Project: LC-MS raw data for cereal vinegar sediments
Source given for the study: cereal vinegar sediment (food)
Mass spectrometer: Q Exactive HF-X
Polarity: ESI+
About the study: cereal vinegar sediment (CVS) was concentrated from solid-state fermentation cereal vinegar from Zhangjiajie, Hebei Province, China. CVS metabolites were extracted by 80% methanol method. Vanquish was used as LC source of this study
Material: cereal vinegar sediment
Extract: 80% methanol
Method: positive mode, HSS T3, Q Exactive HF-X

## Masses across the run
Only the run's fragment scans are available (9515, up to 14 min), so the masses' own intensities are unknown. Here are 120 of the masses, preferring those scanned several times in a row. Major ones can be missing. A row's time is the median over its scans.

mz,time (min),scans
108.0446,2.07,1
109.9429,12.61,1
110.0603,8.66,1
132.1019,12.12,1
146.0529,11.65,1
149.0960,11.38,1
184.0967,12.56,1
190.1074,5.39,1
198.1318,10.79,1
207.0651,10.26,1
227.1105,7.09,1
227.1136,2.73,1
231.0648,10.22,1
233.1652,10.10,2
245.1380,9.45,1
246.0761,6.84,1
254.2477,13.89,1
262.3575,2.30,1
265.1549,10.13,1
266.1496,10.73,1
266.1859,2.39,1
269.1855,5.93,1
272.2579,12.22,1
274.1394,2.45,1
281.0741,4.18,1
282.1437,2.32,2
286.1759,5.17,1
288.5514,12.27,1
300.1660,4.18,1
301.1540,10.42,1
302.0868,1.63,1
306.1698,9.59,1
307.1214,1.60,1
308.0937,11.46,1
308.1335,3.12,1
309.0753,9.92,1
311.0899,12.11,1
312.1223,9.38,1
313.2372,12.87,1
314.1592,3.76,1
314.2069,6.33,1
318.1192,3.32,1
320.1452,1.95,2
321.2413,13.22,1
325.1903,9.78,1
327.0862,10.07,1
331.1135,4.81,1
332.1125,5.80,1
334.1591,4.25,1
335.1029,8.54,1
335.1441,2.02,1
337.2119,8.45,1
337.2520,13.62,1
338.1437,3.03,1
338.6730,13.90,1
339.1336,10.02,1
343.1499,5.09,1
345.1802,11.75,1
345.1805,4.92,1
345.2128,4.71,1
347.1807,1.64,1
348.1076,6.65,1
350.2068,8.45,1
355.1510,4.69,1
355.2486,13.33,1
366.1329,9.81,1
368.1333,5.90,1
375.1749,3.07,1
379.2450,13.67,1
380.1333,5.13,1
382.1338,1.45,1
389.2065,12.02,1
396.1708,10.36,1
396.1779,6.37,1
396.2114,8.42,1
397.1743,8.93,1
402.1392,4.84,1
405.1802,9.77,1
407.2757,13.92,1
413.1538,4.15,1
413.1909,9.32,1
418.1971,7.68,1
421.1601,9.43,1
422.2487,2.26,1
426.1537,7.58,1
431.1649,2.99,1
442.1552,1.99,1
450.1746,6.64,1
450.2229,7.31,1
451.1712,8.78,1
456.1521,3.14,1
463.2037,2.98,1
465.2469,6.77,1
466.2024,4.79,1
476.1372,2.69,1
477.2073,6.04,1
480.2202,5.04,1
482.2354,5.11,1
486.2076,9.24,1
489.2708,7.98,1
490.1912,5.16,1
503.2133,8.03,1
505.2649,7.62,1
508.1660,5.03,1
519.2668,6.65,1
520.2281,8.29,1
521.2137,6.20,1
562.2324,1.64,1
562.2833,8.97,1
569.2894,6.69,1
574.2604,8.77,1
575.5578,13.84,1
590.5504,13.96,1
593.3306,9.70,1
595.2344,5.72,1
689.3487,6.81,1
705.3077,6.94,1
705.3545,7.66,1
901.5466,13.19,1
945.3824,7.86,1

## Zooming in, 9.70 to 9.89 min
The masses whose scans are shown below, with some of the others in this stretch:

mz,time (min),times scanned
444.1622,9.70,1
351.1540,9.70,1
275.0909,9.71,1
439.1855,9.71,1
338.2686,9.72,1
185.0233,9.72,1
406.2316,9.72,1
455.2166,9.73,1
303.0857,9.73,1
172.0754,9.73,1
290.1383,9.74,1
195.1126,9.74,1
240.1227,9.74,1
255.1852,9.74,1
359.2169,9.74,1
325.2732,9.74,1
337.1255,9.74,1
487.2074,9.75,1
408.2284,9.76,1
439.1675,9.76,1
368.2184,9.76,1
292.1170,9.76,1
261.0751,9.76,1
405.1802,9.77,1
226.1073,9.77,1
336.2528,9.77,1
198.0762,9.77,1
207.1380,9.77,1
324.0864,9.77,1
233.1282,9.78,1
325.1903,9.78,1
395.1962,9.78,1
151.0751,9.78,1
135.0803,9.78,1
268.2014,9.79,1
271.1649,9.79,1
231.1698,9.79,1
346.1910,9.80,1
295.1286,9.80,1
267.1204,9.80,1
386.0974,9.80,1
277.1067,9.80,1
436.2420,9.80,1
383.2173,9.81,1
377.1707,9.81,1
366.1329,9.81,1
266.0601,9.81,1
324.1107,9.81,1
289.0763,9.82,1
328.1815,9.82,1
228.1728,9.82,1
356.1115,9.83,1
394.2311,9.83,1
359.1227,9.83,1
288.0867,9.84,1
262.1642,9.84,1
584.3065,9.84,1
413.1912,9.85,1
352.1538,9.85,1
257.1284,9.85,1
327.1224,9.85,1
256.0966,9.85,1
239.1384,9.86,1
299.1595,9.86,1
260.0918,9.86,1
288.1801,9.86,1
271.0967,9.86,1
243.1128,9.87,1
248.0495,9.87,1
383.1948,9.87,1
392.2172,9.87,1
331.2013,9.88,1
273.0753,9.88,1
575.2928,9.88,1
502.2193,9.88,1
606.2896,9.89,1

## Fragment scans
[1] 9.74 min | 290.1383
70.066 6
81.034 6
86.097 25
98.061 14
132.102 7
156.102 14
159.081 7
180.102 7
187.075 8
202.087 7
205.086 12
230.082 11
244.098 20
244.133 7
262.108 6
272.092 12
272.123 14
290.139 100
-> The ion is C16H20NO4+.
Fragment ions:
- 70.066: C4H8N+
- 81.034: C5H5O+
- 86.097: C5H12N+
- 98.061: C5H8NO+
- 132.102: C6H14NO2+
- 159.081: C11H11O+
- 180.102: C10H14NO2+
- 202.087: C12H12NO2+ loss of C4H8O2
- 230.082: C13H12NO3+ loss of C3H8O
- 244.098: C14H14NO3+ loss of C2H6O
- 262.108: C14H16NO4+ loss of C2H4
- 290.139: C16H20NO4+ (precursor)

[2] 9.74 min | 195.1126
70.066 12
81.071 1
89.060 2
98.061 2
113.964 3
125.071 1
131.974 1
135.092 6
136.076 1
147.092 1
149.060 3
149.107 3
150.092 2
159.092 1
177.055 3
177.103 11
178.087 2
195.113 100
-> The ion is C10H15N2O2+.
Fragment ions:
- 70.066: C4H8N+
- 81.071: C6H9+
- 98.061: C5H8NO+ loss of C5H7NO
- 125.071: C6H9N2O+ loss of C4H6O
- 135.092: C8H11N2+ loss of C2H4O2
- 136.076: C8H10NO+ loss of C2H5NO
- 147.092: C9H11N2+ loss of CH4O2
- 149.060: C9H9O2+ loss of CH6N2
- 149.107: C9H13N2+ loss of CH2O2
- 150.092: C9H12NO+ loss of CH3NO
- 159.092: C10H11N2+ loss of 2 H2O
- 177.103: C10H13N2O+ loss of H2O
- 178.087: C10H12NO2+ loss of NH3
- 195.113: C10H15N2O2+ (precursor)

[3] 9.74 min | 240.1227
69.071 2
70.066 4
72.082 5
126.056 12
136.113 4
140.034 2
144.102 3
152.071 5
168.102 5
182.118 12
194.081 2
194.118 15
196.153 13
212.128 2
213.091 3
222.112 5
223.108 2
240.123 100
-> Likely formula C12H17NO4 ([M+H]+, ion C12H18NO4+).
Fragment ions:
- 69.071: C5H9+
- 70.066: C4H8N+
- 72.082: C4H10N+
- 126.056: C6H8NO2+
- 136.113: C9H14N+
- 140.034: C6H6NO3+
- 144.102: C7H14NO2+ loss of C5H4O2
- 152.071: C8H10NO2+ loss of C4H8O2
- 168.102: C9H14NO2+ loss of C3H4O2
- 182.118: C10H16NO2+ loss of C2H2O2
- 194.118: C11H16NO2+ loss of CH2O2
- 240.123: C12H18NO4+ (precursor)

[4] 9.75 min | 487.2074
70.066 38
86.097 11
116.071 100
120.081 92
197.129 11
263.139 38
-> Ranked ion formulas (unconfirmed): C25H31N2O8+ 0.77. If right, neutral C25H30N2O8, [M+H]+. If C25H31N2O8+: fragments: 263.139 C14H19N2O3+, 197.129 C10H17N2O2+, 120.081 C8H10N+, 116.071 C5H10NO2+, 86.097 C5H12N+, 70.066 C4H8N+. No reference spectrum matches.

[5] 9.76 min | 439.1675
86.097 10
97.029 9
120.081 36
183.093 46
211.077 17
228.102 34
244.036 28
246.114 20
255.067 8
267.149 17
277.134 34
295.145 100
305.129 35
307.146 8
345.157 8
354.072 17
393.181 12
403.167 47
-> Probably not a sample metabolite as such: calcium adduct ion, CaC15H33N3O7S+.

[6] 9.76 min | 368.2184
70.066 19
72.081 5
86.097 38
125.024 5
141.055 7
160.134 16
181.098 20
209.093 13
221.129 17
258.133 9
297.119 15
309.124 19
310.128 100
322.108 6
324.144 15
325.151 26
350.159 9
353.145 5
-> By mass alone: 160.134 C8H18NO2+, 141.055 C7H9O3+, 125.024 C6H5O3+, 86.097 C5H12N+, 70.066 C4H8N+. Often a marker: 86.097 (leucine or isoleucine immonium), 70.066 (proline immonium); isomers are possible. Formula: undetermined. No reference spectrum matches.

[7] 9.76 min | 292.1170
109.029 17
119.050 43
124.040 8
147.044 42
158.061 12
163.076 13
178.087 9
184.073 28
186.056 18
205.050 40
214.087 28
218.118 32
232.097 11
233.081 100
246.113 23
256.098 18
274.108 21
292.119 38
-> The ion is C15H18NO5+.
Fragment ions:
- 109.029: C6H5O2+
- 119.050: C8H7O+
- 124.040: C6H6NO2+
- 147.044: C9H7O2+
- 158.061: C10H8NO+
- 163.076: C10H11O2+
- 178.087: C10H12NO2+
- 186.056: C11H8NO2+
- 205.050: C11H9O4+ loss of C4H9NO
- 214.087: C13H12NO2+ loss of C2H6O3
- 218.118: C13H16NO2+ loss of C2H2O3
- 232.097: C13H14NO3+ loss of C2H4O2
- 233.081: C13H13O4+ loss of C2H5NO
- 256.098: C15H14NO3+ loss of 2 H2O
- 274.108: C15H16NO4+ loss of H2O
- 292.119: C15H18NO5+ (precursor)

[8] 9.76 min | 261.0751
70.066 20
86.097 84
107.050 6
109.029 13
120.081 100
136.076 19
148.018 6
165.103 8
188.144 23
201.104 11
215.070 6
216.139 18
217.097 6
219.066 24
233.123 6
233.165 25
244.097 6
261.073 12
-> Mass differences fit C2H2O to 219.066. By mass alone: 109.029 C6H5O2+, 107.050 C7H7O+, 86.097 C5H12N+, 70.066 C4H8N+. Often a marker: 86.097 (leucine or isoleucine immonium), 70.066 (proline immonium); isomers are possible. Formula: undetermined. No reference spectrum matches.

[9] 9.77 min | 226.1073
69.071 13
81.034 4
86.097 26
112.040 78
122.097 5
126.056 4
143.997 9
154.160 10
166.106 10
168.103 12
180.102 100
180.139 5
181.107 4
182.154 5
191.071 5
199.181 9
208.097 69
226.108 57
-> Likely formula C11H15NO4 ([M+H]+, ion C11H16NO4+).
Fragment ions:
- 69.071: C5H9+
- 81.034: C5H5O+
- 86.097: C5H12N+
- 112.040: C5H6NO2+
- 122.097: C8H12N+
- 168.103: C9H14NO2+ loss of C2H2O2
- 180.102: C10H14NO2+ loss of CH2O2
- 191.071: C11H11O3+ loss of H2O + NH3
- 208.097: C11H14NO3+ loss of H2O
- 226.108: C11H16NO4+ (precursor)

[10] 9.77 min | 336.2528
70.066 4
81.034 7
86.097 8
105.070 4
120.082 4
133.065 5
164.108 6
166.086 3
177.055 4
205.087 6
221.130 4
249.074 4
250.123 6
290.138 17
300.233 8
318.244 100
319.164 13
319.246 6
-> Likely formula C20H33NO3 ([M+H]+, ion C20H34NO3+).
Fragment ions:
- 70.066: C4H8N+
- 81.034: C5H5O+
- 86.097: C5H12N+
- 120.082: C8H10N+
- 133.065: C9H9O+
- 164.108: C10H14NO+
- 177.055: C10H9O3+
- 300.233: C20H30NO+ loss of 2 H2O
- 318.244: C20H32NO2+ loss of H2O

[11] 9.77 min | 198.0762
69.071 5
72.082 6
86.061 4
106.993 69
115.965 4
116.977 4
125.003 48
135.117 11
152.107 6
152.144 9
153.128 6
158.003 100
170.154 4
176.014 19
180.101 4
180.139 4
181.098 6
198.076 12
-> By mass alone: 72.082 C4H10N+, 69.071 C5H9+. Formula: undetermined. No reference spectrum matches.

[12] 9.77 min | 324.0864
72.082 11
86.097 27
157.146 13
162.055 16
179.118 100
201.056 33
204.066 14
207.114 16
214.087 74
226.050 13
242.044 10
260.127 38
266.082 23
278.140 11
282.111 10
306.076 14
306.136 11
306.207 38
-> By mass alone: 86.097 C5H12N+, 72.082 C4H10N+. Often a marker: 86.097 (leucine or isoleucine immonium); isomers are possible. Formula: undetermined. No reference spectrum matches.

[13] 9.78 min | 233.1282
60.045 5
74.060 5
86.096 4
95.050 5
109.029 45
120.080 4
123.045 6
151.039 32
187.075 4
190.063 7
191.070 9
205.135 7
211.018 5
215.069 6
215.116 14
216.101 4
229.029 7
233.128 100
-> The ion is C13H17N2O2+.

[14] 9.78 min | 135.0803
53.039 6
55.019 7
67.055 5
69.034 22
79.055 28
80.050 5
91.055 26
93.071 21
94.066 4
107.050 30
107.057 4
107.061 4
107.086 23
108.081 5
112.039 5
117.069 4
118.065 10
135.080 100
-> The ion is C9H11O+.
Fragment ions:
- 53.039: C4H5+ loss of C5H6O
- 55.019: C3H3O+ loss of C6H8
- 67.055: C5H7+ loss of C4H4O
- 69.034: C4H5O+ loss of C5H6
- 79.055: C6H7+ loss of C3H4O
- 91.055: C7H7+ loss of C2H4O
- 93.071: C7H9+ loss of C2H2O
- 107.050: C7H7O+ loss of C2H4
- 107.086: C8H11+ loss of CO
- 117.069: C9H9+ loss of H2O
- 135.080: C9H11O+ (precursor)

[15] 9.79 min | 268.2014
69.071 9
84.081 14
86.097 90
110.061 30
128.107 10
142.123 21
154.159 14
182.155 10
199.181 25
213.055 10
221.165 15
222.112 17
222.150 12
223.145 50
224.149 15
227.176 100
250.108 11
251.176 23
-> The ion is C14H26N3O2+.
Fragment ions:
- 69.071: C5H9+
- 84.081: C5H10N+
- 86.097: C5H12N+
- 110.061: C6H8NO+
- 128.107: C7H14NO+
- 142.123: C8H16NO+
- 154.159: C10H20N+
- 182.155: C11H20NO+ loss of C3H6N2O
- 199.181: C11H23N2O+ loss of C3H3NO
- 221.165: C13H21N2O+ loss of CH5NO
- 222.150: C13H20NO2+ loss of CH6N2
- 223.145: C12H19N2O2+ loss of C2H7N
- 227.176: C12H23N2O2+ loss of C2H3N
- 251.176: C14H23N2O2+ loss of NH3

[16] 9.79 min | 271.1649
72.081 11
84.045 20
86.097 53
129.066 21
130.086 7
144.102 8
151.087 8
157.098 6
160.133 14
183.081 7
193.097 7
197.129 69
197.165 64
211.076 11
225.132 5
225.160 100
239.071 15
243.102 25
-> The ion is C13H23N2O4+. Likely class: Carboxylic acids and derivatives.
Fragment ions:
- 72.081: C4H10N+
- 84.045: C4H6NO+
- 86.097: C5H12N+
- 129.066: C5H9N2O2+
- 130.086: C6H12NO2+
- 144.102: C7H14NO2+
- 151.087: C8H11N2O+
- 157.098: C7H13N2O2+
- 160.133: C8H18NO2+
- 193.097: C10H13N2O2+
- 197.129: C10H17N2O2+ loss of C3H6O2
- 197.165: C11H21N2O+ loss of C2H2O3
- 225.160: C12H21N2O2+ loss of CH2O2

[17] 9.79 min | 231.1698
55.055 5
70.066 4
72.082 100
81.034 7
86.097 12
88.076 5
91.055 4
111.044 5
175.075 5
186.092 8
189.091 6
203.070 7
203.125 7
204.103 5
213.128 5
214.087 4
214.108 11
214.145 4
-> Likely formula C11H22N2O3 ([M+H]+, ion C11H23N2O3+). Likely class: Carboxylic acids and derivatives.
Candidates for C11H22N2O3 [M+H]+, with the chance of each:
- 0.13 Valylleucine, CC(C)CC(NC(=O)C(N)C(C)C)C(=O)O
- 0.03 ValylIsoleucine, CCC(C)C(NC(=O)C(N)C(C)C)C(=O)O
- 0.84 not listed
Fragment ions:
- 55.055: C4H7+
- 72.082: C4H10N+
- 81.034: C5H5O+
- 86.097: C5H12N+
- 88.076: C4H10NO+
- 91.055: C7H7+
- 111.044: C6H7O2+

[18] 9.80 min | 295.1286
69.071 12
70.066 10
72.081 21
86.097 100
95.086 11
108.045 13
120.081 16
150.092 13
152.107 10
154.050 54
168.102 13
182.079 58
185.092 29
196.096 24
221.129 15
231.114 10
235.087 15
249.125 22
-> Likely formula C14H18N2O5 ([M+H]+, ion C14H19N2O5+). Likely class: Carboxylic acids and derivatives.
Fragment ions:
- 69.071: C5H9+
- 70.066: C4H8N+
- 72.081: C4H10N+
- 86.097: C5H12N+
- 95.086: C7H11+
- 108.045: C6H6NO+
- 120.081: C8H10N+
- 150.092: C9H12NO+
- 152.107: C9H14NO+
- 154.050: C7H8NO3+
- 168.102: C9H14NO2+
- 185.092: C8H13N2O3+
- 221.129: C12H17N2O2+ loss of C2H2O3
- 231.114: C13H15N2O2+ loss of CH2O2 + H2O
- 249.125: C13H17N2O3+ loss of CH2O2

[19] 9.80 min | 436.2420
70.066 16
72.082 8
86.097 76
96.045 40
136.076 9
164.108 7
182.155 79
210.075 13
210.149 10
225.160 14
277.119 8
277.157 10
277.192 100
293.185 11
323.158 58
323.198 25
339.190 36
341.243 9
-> By mass alone: 164.108 C10H14NO+, 136.076 C8H10NO+, 96.045 C5H6NO+, 86.097 C5H12N+, 72.082 C4H10N+, 70.066 C4H8N+. Often a marker: 86.097 (leucine or isoleucine immonium), 70.066 (proline immonium); isomers are possible. Formula: undetermined. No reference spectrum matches.

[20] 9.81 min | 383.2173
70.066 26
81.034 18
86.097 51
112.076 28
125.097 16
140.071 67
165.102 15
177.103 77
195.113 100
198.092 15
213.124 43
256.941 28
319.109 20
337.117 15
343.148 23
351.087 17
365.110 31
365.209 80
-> Likely formula C19H30N2O6 ([M+H]+, ion C19H31N2O6+).
Fragment ions:
- 70.066: C4H8N+
- 81.034: C5H5O+
- 86.097: C5H12N+
- 112.076: C6H10NO+
- 125.097: C8H13O+
- 140.071: C7H10NO2+
- 165.102: C9H13N2O+
- 177.103: C10H13N2O+
- 195.113: C10H15N2O2+
- 198.092: C13H12NO+
- 213.124: C10H17N2O3+
- 365.209: C19H29N2O5+ loss of H2O

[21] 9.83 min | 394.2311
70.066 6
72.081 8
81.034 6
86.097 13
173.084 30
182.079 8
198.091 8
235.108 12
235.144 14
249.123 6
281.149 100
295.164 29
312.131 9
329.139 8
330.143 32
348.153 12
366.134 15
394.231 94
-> By mass alone: 86.097 C5H12N+, 81.034 C5H5O+, 72.081 C4H10N+, 70.066 C4H8N+. Formula: undetermined. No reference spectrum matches.

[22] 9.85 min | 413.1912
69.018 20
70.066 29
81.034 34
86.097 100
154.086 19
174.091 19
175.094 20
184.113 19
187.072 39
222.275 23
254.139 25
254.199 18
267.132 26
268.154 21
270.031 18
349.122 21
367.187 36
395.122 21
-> Mass differences fit CH2O2 to 367.187. By mass alone: 86.097 C5H12N+, 81.034 C5H5O+, 70.066 C4H8N+. Often a marker: 86.097 (leucine or isoleucine immonium), 70.066 (proline immonium); isomers are possible. Formula: undetermined. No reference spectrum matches.

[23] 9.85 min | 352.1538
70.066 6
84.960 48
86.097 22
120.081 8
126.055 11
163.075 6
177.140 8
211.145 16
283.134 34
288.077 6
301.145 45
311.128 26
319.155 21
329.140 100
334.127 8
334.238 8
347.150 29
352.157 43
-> By mass alone: 126.055 C6H8NO2+, 120.081 C8H10N+, 86.097 C5H12N+, 70.066 C4H8N+. Often a marker: 86.097 (leucine or isoleucine immonium); isomers are possible. Formula: undetermined. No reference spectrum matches.

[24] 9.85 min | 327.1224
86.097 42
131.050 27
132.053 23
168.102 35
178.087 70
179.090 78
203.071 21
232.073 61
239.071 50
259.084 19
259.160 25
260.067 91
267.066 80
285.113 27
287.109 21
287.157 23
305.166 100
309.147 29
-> Mass differences fit C2H2O to 285.113. By mass alone: 86.097 C5H12N+. Often a marker: 86.097 (leucine or isoleucine immonium); isomers are possible. Formula: undetermined. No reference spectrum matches.

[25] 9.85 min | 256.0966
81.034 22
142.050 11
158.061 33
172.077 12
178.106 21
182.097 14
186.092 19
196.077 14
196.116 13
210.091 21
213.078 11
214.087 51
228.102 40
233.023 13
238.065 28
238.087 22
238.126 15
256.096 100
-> Mass differences fit H2O to 238.087, CO to 228.102, C2H2O to 214.087, CH2O2 to 210.091. Ranked ion formulas (unconfirmed): C15H14NO3+ 0.94. If right, neutral C15H13NO3, [M+H]+. If C15H14NO3+: fragments: 238.087 C15H12NO2+, 228.102 C14H14NO2+, 214.087 C13H12NO2+, 196.077 C13H10NO+, 186.092 C12H12NO+, 182.097 C13H12N+, 172.077 C11H10NO+, 158.061 C10H8NO+, 142.050 C6H8NO3+, 81.034 C5H5O+. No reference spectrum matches.

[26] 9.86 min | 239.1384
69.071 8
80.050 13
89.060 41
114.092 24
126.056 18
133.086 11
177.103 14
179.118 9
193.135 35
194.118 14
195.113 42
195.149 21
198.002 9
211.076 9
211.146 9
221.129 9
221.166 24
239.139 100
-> The ion is C12H19N2O3+.
Fragment ions:
- 69.071: C5H9+
- 80.050: C5H6N+
- 114.092: C6H12NO+
- 126.056: C6H8NO2+
- 177.103: C10H13N2O+ loss of C2H6O2
- 179.118: C10H15N2O+ loss of C2H4O2
- 193.135: C11H17N2O+ loss of CH2O2
- 194.118: C11H16NO2+ loss of CH3NO
- 195.113: C10H15N2O2+ loss of C2H4O
- 195.149: C11H19N2O+ loss of CO2
- 221.129: C12H17N2O2+ loss of H2O
- 239.139: C12H19N2O3+ (precursor)

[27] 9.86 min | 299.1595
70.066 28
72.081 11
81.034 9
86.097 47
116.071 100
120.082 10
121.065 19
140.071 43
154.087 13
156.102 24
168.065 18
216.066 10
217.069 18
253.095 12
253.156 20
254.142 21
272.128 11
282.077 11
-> Tentative composition C14H23N2O5+.
Candidates for C14H22N2O5 [M+H]+, with the chance of each:
- 0.09 CCC(C)C(NC(=O)C1CO1)C(=O)N1CCCC1C(=O)O
- 0.03 CCC(C)C(N)C(=O)NC1(C(=O)O)CCC2C(C(=O)O)C21
- 0.88 not listed
Fragment ions:
- 70.066: C4H8N+
- 72.081: C4H10N+
- 81.034: C5H5O+
- 86.097: C5H12N+
- 116.071: C5H10NO2+
- 120.082: C8H10N+
- 121.065: C8H9O+
- 140.071: C7H10NO2+
- 154.087: C8H12NO2+
- 156.102: C8H14NO2+
- 168.065: C8H10NO3+
- 253.095: C12H15NO5+•
- 253.156: C13H21N2O3+ loss of CH2O2

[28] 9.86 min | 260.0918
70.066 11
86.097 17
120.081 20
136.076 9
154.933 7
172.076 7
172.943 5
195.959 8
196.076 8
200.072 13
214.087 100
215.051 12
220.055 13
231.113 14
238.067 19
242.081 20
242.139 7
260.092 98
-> Likely formula C14H13NO4 ([M+H]+, ion C14H14NO4+).
Fragment ions:
- 70.066: C4H8N+
- 120.081: C8H10N+
- 136.076: C8H10NO+
- 172.076: C11H10NO+ loss of C3H4O3
- 196.076: C13H10NO+ loss of CH2O2 + H2O
- 200.072: C12H10NO2+ loss of C2H4O2
- 214.087: C13H12NO2+ loss of CH2O2
- 260.092: C14H14NO4+ (precursor)

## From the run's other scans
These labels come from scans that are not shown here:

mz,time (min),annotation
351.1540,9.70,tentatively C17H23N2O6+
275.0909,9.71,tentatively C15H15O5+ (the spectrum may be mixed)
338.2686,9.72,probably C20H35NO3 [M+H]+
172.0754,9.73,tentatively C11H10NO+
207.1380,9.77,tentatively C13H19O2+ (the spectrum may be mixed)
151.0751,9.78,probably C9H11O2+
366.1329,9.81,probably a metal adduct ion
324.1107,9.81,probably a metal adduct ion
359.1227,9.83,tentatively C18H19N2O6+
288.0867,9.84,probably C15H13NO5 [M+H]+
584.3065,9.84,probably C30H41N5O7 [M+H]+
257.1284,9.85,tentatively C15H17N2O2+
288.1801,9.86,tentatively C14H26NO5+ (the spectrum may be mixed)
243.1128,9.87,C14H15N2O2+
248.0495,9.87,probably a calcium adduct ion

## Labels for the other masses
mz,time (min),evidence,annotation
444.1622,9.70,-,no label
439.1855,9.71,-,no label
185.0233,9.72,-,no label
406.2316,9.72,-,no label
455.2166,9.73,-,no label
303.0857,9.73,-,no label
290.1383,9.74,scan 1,C16H20NO4+
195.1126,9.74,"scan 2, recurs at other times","C10H15N2O2+ (perhaps background, or a peak's tail)"
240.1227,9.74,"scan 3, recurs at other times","probably C12H17NO4 [M+H]+ (perhaps background, or a peak's tail)"
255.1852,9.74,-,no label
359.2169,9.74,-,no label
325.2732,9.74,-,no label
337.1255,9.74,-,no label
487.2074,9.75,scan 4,no label
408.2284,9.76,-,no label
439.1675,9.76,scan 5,probably a calcium adduct ion
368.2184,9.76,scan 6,no label
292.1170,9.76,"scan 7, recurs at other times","C15H18NO5+ (perhaps background, or a peak's tail)"
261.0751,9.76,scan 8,no label
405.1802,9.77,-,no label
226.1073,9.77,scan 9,probably C11H15NO4 [M+H]+
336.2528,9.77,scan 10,probably C20H33NO3 [M+H]+
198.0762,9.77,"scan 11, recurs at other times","no label (perhaps background, or a peak's tail)"
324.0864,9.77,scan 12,no label
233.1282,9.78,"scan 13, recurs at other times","probably C13H17N2O2+ (perhaps background, or a peak's tail)"
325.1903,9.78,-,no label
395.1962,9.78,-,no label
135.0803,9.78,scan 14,C9H11O+
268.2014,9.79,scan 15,C14H26N3O2+
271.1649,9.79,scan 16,C13H23N2O4+
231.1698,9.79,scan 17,probably C11H22N2O3 [M+H]+
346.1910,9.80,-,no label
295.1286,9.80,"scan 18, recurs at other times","probably C14H18N2O5 [M+H]+ (perhaps background, or a peak's tail)"
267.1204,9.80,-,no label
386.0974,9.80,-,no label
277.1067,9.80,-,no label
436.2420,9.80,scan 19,no label
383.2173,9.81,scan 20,probably C19H30N2O6 [M+H]+
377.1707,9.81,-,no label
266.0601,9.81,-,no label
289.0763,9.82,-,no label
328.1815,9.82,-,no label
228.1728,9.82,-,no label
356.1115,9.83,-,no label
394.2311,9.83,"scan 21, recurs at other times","no label (perhaps background, or a peak's tail)"
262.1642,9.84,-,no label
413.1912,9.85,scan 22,no label
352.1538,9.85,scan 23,no label
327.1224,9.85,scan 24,no label
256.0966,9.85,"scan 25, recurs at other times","no label (perhaps background, or a peak's tail)"
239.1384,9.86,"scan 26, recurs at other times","C12H19N2O3+ (perhaps background, or a peak's tail)"
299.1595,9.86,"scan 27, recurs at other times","tentatively C14H23N2O5+ (perhaps background, or a peak's tail)"
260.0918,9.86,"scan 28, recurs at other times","probably C14H13NO4 [M+H]+ (perhaps background, or a peak's tail)"
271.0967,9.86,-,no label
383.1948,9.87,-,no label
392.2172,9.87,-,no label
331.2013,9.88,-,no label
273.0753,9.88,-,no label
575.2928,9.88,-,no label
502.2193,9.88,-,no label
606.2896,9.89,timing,probably [M+Na]+ of the molecule that gives 584.3065 (C30H41N5O7)

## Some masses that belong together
- At 9.84 min, 2 masses probably come from one molecule, C30H41N5O7: 584.3065 [M+H]+ and 606.2896 [M+Na]+.